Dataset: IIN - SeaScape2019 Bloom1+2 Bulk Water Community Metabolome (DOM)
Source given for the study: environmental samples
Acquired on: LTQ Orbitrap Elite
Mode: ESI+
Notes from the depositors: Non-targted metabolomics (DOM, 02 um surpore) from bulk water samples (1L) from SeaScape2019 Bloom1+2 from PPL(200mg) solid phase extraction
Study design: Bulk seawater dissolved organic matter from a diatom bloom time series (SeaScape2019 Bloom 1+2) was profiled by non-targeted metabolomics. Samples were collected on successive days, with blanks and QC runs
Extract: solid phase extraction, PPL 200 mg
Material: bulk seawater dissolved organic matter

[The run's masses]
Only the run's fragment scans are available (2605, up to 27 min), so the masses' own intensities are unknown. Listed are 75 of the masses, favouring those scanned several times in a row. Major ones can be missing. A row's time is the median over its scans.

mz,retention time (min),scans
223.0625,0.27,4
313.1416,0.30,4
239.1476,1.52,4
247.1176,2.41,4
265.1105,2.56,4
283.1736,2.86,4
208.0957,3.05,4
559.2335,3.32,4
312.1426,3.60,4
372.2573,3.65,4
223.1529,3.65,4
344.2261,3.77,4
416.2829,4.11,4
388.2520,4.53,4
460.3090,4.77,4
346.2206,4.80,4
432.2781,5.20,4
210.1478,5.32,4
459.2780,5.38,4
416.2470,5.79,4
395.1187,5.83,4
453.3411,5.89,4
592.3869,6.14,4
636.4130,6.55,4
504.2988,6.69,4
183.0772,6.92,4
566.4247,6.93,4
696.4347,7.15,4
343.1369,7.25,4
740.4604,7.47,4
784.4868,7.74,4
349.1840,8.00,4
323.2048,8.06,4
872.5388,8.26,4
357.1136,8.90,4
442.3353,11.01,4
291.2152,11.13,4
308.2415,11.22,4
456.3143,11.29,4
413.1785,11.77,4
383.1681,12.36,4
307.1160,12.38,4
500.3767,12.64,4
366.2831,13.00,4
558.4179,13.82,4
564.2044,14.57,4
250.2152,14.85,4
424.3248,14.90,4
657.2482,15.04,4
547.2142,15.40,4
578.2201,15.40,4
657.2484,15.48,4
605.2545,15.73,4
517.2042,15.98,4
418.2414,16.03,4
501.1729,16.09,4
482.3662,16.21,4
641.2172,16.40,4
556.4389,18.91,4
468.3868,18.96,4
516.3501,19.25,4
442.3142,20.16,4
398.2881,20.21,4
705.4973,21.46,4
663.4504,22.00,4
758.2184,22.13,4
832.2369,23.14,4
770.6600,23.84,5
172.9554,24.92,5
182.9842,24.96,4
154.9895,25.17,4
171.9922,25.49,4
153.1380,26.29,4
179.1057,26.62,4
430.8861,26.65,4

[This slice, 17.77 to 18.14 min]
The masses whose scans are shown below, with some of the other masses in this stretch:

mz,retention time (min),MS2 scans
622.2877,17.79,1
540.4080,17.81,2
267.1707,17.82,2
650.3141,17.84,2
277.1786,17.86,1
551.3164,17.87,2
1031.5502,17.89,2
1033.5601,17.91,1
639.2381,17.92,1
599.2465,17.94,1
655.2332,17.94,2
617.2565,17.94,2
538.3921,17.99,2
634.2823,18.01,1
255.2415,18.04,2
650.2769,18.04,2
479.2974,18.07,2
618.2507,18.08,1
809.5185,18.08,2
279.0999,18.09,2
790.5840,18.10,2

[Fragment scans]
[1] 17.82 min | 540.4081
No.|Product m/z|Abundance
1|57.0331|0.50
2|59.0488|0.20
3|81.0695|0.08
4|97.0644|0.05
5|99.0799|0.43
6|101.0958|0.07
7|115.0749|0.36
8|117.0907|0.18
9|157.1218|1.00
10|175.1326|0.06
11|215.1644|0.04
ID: Likely formula C27H54O9 ([M+NH4]+, ion C27H58NO9+). Estimated probability 0.89. Likely class: Organooxygen compounds.
Fragment ions: 57.0331: C3H5O+ | 59.0488: C3H7O+ | 81.0695: C6H9+ | 97.0644: C6H9O+ | 99.0799: C6H11O+ | 101.0958: C6H13O+ | 115.0749: C6H11O2+ | 117.0907: C6H13O2+ | 157.1218: C9H17O2+ | 175.1326: C9H19O3+ | 215.1644: C12H23O3+
Chance of each structure for C27H54O9 [M+NH4]+: C=CCOCC(C)OCC(C)OCC(C)OCC(C)OCC(C)OCC(C)OCC(C)OCC(C)O (in silico) 0.19 | C=CCOC(C)COC(C)COC(C)COC(C)COC(C)COC(C)COC(C)COC(C)CO (in silico) 0.03 | other 0.78

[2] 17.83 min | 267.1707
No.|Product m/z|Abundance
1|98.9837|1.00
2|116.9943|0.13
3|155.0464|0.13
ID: [M+H]+ of C12H27O4P: Tributyl phosphate, CCCCOP(=O)(OCCCC)OCCCC. Estimated probability 0.90. Likely class: Organic phosphoric acids and derivatives.
Fragment ions: 98.9837: H4O4P+ loss of C12H24 | 155.0464: C4H12O4P+ loss of C8H16
Chance of each structure for C12H27O4P [M+H]+: Tributyl phosphate, CCCCOP(=O)(OCCCC)OCCCC 0.90 | other 0.10

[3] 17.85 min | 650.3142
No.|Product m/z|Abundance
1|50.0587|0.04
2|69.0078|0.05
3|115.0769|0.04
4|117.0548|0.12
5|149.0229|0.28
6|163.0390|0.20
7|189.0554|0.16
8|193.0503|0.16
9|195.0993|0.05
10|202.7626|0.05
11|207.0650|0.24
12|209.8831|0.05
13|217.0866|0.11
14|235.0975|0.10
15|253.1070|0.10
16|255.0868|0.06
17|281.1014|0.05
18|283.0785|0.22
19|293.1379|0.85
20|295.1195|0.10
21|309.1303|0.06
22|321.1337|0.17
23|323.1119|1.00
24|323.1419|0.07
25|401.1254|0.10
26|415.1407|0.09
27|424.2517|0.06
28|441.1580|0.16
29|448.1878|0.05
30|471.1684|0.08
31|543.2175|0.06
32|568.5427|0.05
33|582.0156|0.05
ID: Tentative composition C33H48NO12+. Another ion of the same compound would help confirm this. Estimated probability 0.84.
Fragment ions: 117.0548: C5H9O3+ | 149.0229: C8H5O3+ | 163.0390: C9H7O3+ | 207.0650: C11H11O4+ | 235.0975: C16H13NO+• | 253.1070: C13H17O5+ | 281.1014: C14H17O6+ | 293.1379: C16H21O5+ | 323.1119: C16H19O7+ | 323.1419: C24H19O+ | 424.2517: C19H38NO9+

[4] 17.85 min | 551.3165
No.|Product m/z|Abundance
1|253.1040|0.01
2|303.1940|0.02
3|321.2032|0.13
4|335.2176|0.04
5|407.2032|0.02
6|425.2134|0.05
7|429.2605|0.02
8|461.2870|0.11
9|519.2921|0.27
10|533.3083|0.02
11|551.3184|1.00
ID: Likely formula C28H48O9 ([M+Na]+, ion C28H48NaO9+). Estimated probability 0.99.
Fragment ions: 253.1040: C11H18NaO5+ | 303.1940: C19H27O3+ | 321.2032: C17H30NaO4+ | 335.2176: C18H32NaO4+ | 407.2032: C20H32NaO7+ loss of C8H16O2 | 425.2134: C20H34NaO8+ loss of C8H14O | 429.2605: C24H38NaO5+ loss of C4H10O4 | 519.2921: C27H44NaO8+ loss of CH4O | 551.3184: C28H48NaO9+ precursor

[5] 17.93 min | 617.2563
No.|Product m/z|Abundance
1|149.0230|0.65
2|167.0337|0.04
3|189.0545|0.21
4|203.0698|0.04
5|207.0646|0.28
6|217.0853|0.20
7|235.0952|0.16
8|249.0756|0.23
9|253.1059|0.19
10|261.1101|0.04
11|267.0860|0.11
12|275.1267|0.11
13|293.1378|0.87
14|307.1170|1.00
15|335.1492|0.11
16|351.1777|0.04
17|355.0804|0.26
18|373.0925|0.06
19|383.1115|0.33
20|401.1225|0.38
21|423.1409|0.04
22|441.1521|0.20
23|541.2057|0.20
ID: Likely formula C32H40O12 ([M+H]+, ion C32H41O12+). Estimated probability 0.85.
Fragment ions: 149.0230: C8H5O3+ | 167.0337: C8H7O4+ | 189.0545: C11H9O3+ | 203.0698: C12H11O3+ | 207.0646: C11H11O4+ | 217.0853: C13H13O3+ | 235.0952: C13H15O4+ | 249.0756: C13H13O5+ | 253.1059: C13H17O5+ | 267.0860: C13H15O6+ | 275.1267: C16H19O4+ | 293.1378: C16H21O5+ | 307.1170: C16H19O6+ | 355.0804: C19H15O7+ | 383.1115: C21H19O7+ | 401.1225: C21H21O8+ | 441.1521: C24H25O8+ loss of C8H16O4 | 541.2057: C29H33O10+ loss of C3H8O2

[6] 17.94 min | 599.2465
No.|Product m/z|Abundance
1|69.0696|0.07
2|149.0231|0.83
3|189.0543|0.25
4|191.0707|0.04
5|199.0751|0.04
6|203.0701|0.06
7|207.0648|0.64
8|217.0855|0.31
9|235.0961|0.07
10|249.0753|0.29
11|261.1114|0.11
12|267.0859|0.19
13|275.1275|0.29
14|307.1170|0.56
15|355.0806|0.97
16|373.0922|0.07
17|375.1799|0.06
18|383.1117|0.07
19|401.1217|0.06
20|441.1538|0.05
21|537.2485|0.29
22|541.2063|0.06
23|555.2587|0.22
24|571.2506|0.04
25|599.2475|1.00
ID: Appears at about the same time as scan 5, and together they fit one molecule, C32H40O12, as [M+H]+ there and [M+H-H2O]+ here. The ion is then C32H39O11+.
Fragment ions: 69.0696: C5H9+ | 149.0231: C8H5O3+ | 189.0543: C11H9O3+ | 199.0751: C13H11O2+ | 203.0701: C12H11O3+ | 207.0648: C11H11O4+ | 217.0855: C13H13O3+ | 235.0961: C13H15O4+ | 249.0753: C13H13O5+ | 261.1114: C15H17O4+ | 267.0859: C13H15O6+ | 275.1275: C16H19O4+ | 307.1170: C16H19O6+ | 355.0806: C19H15O7+ | 375.1799: C21H27O6+ | 383.1117: C21H19O7+ | 401.1217: C21H21O8+ loss of C11H18O3 | 441.1538: C24H25O8+ loss of C8H14O3 | 541.2063: C29H33O10+ loss of C3H6O | 571.2506: C31H39O10+ loss of CO | 599.2475: C32H39O11+ precursor

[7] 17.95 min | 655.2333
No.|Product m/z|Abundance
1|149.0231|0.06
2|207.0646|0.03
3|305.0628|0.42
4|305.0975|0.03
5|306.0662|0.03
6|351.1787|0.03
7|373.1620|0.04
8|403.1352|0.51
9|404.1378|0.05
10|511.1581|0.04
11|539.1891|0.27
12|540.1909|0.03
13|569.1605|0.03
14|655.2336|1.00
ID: Likely formula C32H40O13 ([M+Na]+, ion C32H40NaO13+). Estimated probability 0.97.
Fragment ions: 149.0231: C8H5O3+ | 207.0646: C11H11O4+ | 305.0628: C13H14NaO7+ | 351.1787: C19H27O6+ | 373.1620: C19H26NaO6+ | 403.1352: C19H24NaO8+ | 511.1581: C27H27O10+ | 539.1891: C29H31O10+ | 569.1605: C27H30NaO12+ loss of C5H10O | 655.2336: C32H40NaO13+ precursor

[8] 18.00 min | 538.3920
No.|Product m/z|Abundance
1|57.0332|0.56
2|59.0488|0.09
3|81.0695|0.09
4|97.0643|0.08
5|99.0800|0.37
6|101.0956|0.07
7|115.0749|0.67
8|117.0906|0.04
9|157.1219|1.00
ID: Likely formula C27H52O9 ([M+NH4]+, ion C27H56NO9+). Estimated probability 0.93.
Fragment ions: 57.0332: C3H5O+ | 59.0488: C3H7O+ | 81.0695: C6H9+ | 97.0643: C6H9O+ | 99.0800: C6H11O+ | 101.0956: C6H13O+ | 115.0749: C6H11O2+ | 117.0906: C6H13O2+ | 157.1219: C9H17O2+

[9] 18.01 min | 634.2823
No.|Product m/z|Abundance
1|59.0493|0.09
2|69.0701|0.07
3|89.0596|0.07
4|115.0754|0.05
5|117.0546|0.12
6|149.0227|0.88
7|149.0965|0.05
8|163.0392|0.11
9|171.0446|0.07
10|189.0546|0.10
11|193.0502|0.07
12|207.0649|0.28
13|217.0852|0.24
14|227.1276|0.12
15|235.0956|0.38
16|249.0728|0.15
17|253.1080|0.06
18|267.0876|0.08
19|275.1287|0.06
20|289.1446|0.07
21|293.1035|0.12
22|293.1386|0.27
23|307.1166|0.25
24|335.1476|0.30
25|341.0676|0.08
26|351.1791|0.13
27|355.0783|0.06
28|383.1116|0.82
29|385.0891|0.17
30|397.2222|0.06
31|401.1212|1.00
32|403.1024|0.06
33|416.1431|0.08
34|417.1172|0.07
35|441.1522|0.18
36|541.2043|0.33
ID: Elutes with scan 5, and together they fit one molecule, C32H40O12, as [M+H]+ there and [M+NH4]+ here. That would make the ion C32H44NO12+.
Fragment ions: 59.0493: C3H7O+ | 69.0701: C5H9+ | 89.0596: C4H9O2+ | 115.0754: C6H11O2+ | 117.0546: C5H9O3+ | 149.0227: C8H5O3+ | 149.0965: C10H13O+ | 163.0392: C9H7O3+ | 189.0546: C11H9O3+ | 207.0649: C11H11O4+ | 217.0852: C13H13O3+ | 227.1276: C12H19O4+ | 235.0956: C13H15O4+ | 293.1035: C18H15NO3+• | 307.1166: C16H19O6+ | 335.1476: C18H23O6+ | 351.1791: C19H27O6+ | 383.1116: C21H19O7+ | 401.1212: C21H21O8+ | 417.1172: C21H21O9+ | 441.1522: C24H25O8+ loss of C8H19NO4 | 541.2043: C29H33O10+

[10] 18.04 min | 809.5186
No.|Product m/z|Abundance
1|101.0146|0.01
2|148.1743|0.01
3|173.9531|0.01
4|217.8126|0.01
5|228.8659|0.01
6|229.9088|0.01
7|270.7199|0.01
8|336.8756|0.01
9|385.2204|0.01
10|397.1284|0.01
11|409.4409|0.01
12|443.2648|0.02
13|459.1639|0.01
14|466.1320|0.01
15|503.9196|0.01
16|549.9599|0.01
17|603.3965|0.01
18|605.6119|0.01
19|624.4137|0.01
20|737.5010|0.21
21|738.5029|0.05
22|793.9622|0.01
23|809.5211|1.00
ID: Tentative composition C39H78NaO15+. Another ion of the same compound would help confirm this. Estimated probability 0.71.
Fragment ions: 385.2204: C20H33O7+ | 809.5211: C39H78NaO15+ precursor

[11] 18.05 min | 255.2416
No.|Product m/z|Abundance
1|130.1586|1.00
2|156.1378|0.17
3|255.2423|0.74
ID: Likely formula C15H30N2O ([M+H]+, ion C15H31N2O+). Estimated probability 0.99. Likely class: Organic carbonic acids and derivatives.
Fragment ions: 130.1586: C8H20N+ loss of C7H11NO | 156.1378: C9H18NO+ loss of C6H13N | 255.2423: C15H31N2O+ precursor
Chance of each structure for C15H30N2O [M+H]+: 1,1-dibutyl-3-cyclohexylurea, CCCCN(CCCC)C(=O)NC1CCCCC1 0.32 | 3-cyclohexyl-1,1-bis(2-methylpropyl)urea, CC(C)CN(CC(C)C)C(=O)NC1CCCCC1 0.17 | other 0.51

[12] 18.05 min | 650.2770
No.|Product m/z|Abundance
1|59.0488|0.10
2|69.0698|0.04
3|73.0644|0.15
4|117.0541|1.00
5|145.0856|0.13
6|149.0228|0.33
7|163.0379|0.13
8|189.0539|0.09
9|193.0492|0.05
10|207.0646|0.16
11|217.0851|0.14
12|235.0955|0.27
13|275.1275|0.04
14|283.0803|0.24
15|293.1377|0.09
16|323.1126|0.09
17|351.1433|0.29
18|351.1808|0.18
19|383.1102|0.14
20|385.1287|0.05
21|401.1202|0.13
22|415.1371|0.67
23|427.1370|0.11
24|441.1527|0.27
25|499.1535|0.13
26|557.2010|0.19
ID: Likely formula C32H40O13 ([M+NH4]+, ion C32H44NO13+). Estimated probability 0.93. Likely class: Carboxylic acids and derivatives.
Fragment ions: 59.0488: C3H7O+ | 69.0698: C5H9+ | 73.0644: C4H9O+ | 117.0541: C5H9O3+ | 145.0856: C7H13O3+ | 149.0228: C8H5O3+ | 163.0379: C9H7O3+ | 189.0539: C11H9O3+ | 193.0492: C10H9O4+ | 207.0646: C11H11O4+ | 217.0851: C13H13O3+ | 235.0955: C13H15O4+ | 275.1275: C16H19O4+ | 283.0803: C13H15O7+ | 293.1377: C16H21O5+ | 351.1433: C18H23O7+ | 351.1808: C22H25NO3+• | 383.1102: C21H19O7+ | 415.1371: C22H23O8+ | 427.1370: C23H23O8+ | 441.1527: C24H25O8+ | 557.2010: C29H33O11+

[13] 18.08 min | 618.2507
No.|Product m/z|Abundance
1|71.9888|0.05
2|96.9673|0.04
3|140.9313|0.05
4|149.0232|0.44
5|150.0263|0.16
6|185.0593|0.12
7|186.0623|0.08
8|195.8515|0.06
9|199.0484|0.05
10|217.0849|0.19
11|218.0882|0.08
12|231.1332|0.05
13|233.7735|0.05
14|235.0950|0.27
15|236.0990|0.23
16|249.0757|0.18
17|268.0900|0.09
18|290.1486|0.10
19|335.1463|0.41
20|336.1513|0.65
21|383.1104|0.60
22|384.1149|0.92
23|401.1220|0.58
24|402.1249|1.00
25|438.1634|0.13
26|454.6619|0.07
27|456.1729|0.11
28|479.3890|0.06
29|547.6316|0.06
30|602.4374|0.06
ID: Composition C31H40NO12+; not identified further. This scan alone may not settle the call.

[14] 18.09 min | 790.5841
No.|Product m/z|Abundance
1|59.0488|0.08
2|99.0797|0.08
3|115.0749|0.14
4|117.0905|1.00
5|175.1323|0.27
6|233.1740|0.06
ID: Likely CC(O)COC(C)COC(C)COC(C)COC(C)COC(C)COC(C)COC(C)COC(C)COC(C)COC(C)COC(C)COC(C)CO (C39H80O14, [M+NH4]+). Estimated probability 0.75. Likely class: Organooxygen compounds.
Fragment ions: 59.0488: C3H7O+ | 99.0797: C6H11O+ | 115.0749: C6H11O2+ | 117.0905: C6H13O2+ | 175.1323: C9H19O3+ | 233.1740: C12H25O4+
Chance of each structure for C39H80O14 [M+NH4]+: CC(O)COC(C)COC(C)COC(C)COC(C)COC(C)COC(C)COC(C)COC(C)COC(C)COC(C)COC(C)COC(C)CO 0.75 | other 0.25

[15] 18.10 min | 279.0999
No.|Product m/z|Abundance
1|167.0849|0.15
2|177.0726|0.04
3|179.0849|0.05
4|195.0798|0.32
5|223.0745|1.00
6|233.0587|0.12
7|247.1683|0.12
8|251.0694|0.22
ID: Likely formula C18H14O3 ([M+H]+, ion C18H15O3+). Estimated probability 0.92.
Fragment ions: 167.0849: C13H11+ loss of C5H4O3 | 179.0849: C14H11+ loss of C4H4O3 | 195.0798: C14H11O+ loss of C4H4O2 | 223.0745: C15H11O2+ loss of C3H4O | 233.0587: C16H9O2+ loss of C2H6O | 251.0694: C16H11O3+ loss of C2H4
Chance of each structure for C18H14O3 [M+H]+: 2-ethoxy-3-phenylnaphthalene-1,4-dione, CCOC1=C(c2ccccc2)C(=O)c2ccccc2C1=O 0.34 | 2-ethoxy-6-phenylnaphthalene-1,4-dione, CCOC1=CC(=O)c2cc(-c3ccccc3)ccc2C1=O 0.12 | 2-(4-ethoxyphenyl)naphthalene-1,4-dione, CCOc1ccc(C2=CC(=O)c3ccccc3C2=O)cc1 0.05 | 2-ethoxy-5-phenylnaphthalene-1,4-dione, CCOC1=CC(=O)c2c(cccc2-c2ccccc2)C1=O 0.03 | other 0.46

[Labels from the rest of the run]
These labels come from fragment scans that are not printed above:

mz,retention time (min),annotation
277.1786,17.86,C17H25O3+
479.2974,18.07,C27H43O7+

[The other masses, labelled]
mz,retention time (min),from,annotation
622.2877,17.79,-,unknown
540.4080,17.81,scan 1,probably C27H54O9 [M+NH4]+
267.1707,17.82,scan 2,"Tributyl phosphate, C12H27O4P [M+H]+, usually a lab contaminant"
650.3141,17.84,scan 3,tentatively C33H48NO12+
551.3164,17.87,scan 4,probably C28H48O9 [M+Na]+
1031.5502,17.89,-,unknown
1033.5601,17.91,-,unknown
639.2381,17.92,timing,probably [M+Na]+ of the molecule that gives 617.2565 (C32H40O12)
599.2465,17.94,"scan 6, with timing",probably [M+H-H2O]+ of the molecule that gives 617.2565 (C32H40O12)
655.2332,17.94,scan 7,probably C32H40O13 [M+Na]+
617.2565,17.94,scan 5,probably C32H40O12 [M+H]+
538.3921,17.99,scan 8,probably C27H52O9 [M+NH4]+
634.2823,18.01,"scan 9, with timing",probably [M+NH4]+ of the molecule that gives 617.2565 (C32H40O12)
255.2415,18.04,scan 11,probably C15H30N2O [M+H]+
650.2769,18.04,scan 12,probably C32H40O13 [M+NH4]+
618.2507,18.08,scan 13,probably C31H40NO12+
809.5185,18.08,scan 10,tentatively C39H78NaO15+
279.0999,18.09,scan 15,probably C18H14O3 [M+H]+
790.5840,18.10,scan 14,"likely CC(O)COC(C)COC(C)COC(C)COC(C)COC(C)COC(C)COC(C)COC(C)COC(C)COC(C)COC(C)COC(C)CO, C39H80O14 [M+NH4]+, usually a lab contaminant"

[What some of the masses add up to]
- At 17.94 min, 4 masses probably come from one molecule, C32H40O12: 617.2565 [M+H]+, 639.2381 [M+Na]+, 634.2823 [M+NH4]+ and 599.2465 [M+H-H2O]+.